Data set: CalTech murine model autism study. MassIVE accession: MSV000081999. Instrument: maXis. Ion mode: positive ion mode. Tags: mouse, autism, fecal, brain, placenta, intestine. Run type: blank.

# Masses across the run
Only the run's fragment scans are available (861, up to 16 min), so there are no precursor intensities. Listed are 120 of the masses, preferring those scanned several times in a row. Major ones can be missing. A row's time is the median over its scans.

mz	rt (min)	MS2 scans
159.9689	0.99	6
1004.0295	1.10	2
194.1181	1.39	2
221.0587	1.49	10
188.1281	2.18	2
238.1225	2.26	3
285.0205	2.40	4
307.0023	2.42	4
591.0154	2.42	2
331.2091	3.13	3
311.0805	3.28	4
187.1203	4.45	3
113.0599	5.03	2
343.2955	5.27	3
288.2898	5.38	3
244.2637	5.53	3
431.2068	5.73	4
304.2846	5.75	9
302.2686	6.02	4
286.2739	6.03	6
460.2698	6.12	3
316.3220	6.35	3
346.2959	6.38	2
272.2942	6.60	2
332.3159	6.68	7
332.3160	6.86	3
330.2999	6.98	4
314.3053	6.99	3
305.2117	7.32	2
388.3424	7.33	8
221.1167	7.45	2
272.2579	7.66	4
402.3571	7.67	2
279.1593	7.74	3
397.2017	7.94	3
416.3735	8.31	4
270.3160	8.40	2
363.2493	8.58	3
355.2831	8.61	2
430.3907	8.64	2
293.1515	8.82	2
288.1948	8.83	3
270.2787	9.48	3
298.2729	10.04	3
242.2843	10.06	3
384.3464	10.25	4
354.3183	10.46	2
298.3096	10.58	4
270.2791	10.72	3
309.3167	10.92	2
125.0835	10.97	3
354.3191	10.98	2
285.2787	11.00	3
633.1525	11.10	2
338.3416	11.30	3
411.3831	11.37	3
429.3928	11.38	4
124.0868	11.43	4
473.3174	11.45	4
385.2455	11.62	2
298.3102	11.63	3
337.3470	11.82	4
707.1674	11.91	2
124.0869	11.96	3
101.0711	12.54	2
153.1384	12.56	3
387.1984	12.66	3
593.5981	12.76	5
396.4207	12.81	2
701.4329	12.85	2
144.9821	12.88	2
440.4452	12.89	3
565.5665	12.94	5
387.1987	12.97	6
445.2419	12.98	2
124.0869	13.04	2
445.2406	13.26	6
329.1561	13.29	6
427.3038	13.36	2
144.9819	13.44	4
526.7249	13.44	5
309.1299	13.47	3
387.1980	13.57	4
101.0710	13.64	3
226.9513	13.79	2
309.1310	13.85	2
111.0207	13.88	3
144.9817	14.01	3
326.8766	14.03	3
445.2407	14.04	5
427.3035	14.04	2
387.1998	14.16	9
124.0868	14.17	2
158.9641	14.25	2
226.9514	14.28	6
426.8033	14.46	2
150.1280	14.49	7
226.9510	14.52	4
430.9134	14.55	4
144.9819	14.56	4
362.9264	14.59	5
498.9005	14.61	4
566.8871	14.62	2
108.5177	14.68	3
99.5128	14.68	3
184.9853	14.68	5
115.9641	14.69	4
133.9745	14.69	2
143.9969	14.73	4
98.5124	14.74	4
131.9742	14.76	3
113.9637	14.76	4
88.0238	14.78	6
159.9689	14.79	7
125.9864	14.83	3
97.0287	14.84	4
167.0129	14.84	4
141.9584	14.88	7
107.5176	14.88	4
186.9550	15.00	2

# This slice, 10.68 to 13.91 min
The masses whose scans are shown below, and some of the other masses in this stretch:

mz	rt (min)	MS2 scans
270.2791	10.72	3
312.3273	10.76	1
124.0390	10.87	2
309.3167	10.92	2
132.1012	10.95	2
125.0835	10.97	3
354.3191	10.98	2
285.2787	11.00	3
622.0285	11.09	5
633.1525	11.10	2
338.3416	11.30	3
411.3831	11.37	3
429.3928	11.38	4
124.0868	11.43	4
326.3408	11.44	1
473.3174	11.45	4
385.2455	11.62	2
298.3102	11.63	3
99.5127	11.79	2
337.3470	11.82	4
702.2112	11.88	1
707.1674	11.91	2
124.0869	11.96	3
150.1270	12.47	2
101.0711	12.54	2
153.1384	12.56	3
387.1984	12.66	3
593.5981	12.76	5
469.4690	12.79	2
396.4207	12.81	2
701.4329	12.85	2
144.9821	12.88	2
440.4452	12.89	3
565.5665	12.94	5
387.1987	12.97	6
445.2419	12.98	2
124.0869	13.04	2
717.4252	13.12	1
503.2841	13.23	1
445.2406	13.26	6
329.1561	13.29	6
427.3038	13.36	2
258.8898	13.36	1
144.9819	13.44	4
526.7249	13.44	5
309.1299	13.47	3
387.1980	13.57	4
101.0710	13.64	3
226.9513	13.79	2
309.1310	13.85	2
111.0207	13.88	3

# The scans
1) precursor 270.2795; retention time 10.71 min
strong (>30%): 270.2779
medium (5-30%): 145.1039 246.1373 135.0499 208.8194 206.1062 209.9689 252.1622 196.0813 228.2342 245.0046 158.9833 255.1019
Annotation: Composition C17H36NO+; not identified further. This scan alone may not settle the call.

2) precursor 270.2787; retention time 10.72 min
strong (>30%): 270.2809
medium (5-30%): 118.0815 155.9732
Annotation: Ion formula probably C17H36NO+. This scan alone may not settle the call.

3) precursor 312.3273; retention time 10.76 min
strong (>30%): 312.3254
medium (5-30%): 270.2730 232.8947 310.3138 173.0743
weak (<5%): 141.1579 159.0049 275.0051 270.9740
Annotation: Ion formula probably C20H42NO+. This scan alone may not settle the call.

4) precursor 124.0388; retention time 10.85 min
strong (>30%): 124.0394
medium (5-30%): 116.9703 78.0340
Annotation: Ion formula probably C6H6NO2+. This scan alone may not settle the call.

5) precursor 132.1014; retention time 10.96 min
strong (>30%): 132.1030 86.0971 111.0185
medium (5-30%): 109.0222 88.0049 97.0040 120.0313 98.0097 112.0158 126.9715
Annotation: Tentatively Leucine, CC(C)CC(N)C(=O)O or a related isomer (C6H13NO2, [M+H]+).

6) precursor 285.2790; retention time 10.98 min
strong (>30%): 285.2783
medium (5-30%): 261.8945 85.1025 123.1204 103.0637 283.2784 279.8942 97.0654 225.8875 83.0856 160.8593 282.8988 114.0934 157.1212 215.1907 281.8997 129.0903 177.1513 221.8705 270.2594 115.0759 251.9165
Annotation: Ion formula probably C18H37O2+.

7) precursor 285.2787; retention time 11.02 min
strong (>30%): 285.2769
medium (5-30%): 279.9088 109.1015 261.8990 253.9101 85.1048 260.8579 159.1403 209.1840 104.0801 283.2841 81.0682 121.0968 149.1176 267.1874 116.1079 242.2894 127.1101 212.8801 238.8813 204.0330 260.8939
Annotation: Ion formula probably C18H37O2+.

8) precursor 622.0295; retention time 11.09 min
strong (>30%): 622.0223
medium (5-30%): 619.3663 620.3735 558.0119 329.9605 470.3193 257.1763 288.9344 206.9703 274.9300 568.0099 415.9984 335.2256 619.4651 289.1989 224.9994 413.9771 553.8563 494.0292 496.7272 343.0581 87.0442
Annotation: Mass differences fit CH2O2 + H2O to 558.0119.

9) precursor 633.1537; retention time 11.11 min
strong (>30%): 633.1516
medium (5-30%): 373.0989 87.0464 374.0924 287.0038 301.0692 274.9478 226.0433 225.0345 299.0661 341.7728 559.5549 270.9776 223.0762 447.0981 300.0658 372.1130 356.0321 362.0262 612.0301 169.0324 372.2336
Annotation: No confident match or formula.

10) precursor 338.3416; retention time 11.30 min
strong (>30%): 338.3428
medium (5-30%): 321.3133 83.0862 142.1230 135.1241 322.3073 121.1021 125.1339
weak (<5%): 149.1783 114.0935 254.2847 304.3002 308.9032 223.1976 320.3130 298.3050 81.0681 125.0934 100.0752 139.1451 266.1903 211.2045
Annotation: Ion formula probably C22H44NO+.

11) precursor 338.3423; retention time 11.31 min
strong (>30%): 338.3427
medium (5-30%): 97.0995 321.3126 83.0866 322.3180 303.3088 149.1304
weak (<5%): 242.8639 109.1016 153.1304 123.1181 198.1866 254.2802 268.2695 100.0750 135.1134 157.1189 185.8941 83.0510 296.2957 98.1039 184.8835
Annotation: Composition C22H44NO+; not identified further.

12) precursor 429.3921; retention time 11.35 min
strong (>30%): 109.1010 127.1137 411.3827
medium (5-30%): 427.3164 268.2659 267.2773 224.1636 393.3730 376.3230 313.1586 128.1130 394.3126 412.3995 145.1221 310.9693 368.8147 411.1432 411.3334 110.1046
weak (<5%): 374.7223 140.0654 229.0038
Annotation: Ion formula probably C26H53O4+. Estimated probability 0.58.

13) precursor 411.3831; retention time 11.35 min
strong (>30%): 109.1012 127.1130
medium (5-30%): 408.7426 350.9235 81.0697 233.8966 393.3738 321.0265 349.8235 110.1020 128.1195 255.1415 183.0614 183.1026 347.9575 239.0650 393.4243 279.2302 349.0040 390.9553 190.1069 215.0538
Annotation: Composition C26H51O3+; not identified further. Estimated probability 0.91.
Ranked candidates for C26H50O3 [M+H]+: 4-(oxolan-2-yl)butan-2-yl octadecanoate, CCCCCCCCCCCCCCCCCC(=O)OC(C)CCC1CCCO1, p=13%; 6-(oxiran-2-yl)hexyl octadecanoate, CCCCCCCCCCCCCCCCCC(=O)OCCCCCCC1CO1, p=5%; not listed, p=82%

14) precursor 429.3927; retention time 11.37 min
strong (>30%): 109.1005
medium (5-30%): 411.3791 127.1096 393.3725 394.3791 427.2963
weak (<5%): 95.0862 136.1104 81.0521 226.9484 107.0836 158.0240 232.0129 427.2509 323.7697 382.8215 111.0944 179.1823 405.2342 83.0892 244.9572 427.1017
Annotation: Ion formula probably C26H53O4+. This scan alone may not settle the call. Estimated probability 0.82.

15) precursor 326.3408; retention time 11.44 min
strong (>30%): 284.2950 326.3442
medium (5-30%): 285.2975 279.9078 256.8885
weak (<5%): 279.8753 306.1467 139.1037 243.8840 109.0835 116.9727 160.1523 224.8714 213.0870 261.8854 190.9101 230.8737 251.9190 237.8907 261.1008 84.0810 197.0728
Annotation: Ion formula probably C21H44NO+. Estimated probability 0.59.

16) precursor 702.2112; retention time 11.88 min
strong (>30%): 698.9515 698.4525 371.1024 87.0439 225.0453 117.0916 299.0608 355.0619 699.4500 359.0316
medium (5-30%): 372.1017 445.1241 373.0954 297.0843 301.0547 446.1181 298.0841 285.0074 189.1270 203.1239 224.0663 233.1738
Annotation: Reads as siloxane background ion. This scan alone may not settle the call. Estimated probability 0.93.

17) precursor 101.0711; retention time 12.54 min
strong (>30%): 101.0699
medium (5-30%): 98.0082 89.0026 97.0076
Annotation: Ion formula probably C4H9N2O+. This scan alone may not settle the call.

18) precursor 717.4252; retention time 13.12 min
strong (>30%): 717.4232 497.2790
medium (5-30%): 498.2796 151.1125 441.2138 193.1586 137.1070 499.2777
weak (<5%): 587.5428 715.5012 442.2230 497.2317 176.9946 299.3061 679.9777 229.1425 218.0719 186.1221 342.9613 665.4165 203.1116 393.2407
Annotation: Unknown.

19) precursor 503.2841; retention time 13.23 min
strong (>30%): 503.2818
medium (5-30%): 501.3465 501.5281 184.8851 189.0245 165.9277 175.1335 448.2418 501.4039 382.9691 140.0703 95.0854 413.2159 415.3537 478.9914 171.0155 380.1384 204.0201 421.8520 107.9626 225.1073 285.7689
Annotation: Not annotated.

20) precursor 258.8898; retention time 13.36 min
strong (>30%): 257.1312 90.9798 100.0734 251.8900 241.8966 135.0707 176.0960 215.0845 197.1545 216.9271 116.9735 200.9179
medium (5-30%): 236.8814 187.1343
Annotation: Reads as salt cluster ion (CH5O4Cl2Na3K+). This scan alone may not settle the call. Estimated probability 0.93.

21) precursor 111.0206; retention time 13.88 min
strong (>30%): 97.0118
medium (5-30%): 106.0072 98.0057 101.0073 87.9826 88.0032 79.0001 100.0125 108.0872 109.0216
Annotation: Ion formula probably C2H8O3P+. This scan alone may not settle the call. Much of the strong signal is not assigned to this ion.

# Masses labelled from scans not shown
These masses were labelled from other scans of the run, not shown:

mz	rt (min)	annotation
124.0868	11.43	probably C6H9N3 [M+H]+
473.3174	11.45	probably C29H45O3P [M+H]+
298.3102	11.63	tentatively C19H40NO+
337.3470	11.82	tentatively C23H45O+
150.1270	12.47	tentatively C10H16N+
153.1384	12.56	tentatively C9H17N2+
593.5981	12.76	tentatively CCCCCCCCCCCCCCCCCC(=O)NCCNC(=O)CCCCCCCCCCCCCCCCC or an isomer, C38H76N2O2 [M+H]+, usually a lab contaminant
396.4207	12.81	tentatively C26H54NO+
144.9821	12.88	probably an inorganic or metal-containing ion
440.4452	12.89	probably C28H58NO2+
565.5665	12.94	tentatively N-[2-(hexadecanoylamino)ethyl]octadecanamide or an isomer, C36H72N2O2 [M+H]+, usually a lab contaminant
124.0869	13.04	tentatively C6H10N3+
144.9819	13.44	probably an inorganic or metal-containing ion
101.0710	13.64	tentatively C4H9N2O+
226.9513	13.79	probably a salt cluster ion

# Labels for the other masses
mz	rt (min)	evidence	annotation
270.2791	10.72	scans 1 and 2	probably C17H36NO+
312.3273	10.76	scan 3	tentatively C20H42NO+
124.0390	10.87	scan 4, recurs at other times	tentatively C6H6NO2+ (perhaps background, or a peak's tail)
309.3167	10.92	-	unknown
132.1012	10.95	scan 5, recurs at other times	tentatively Leucine or an isomer, C6H13NO2 [M+H]+ (perhaps background, or a peak's tail)
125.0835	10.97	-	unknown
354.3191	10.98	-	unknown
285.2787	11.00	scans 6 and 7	tentatively C18H37O2+
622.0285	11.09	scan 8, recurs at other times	unknown (perhaps background, or a peak's tail)
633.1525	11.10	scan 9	unknown
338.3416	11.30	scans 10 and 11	tentatively C22H44NO+
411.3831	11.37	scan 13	C26H51O3+
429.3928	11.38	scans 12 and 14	tentatively C26H53O4+
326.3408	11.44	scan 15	tentatively C21H44NO+
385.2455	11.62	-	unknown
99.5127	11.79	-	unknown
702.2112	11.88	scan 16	probably a siloxane background ion
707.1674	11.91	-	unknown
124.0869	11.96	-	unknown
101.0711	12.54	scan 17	tentatively C4H9N2O+
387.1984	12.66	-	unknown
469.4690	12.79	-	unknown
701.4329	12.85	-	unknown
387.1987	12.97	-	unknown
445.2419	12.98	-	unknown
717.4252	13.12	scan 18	unknown
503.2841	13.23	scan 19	unknown
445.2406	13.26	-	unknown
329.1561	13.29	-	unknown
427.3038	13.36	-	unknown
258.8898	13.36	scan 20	probably a salt cluster ion
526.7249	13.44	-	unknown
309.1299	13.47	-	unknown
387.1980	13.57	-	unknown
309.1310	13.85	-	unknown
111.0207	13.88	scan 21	tentatively C2H8O3P+ (the spectrum may be mixed)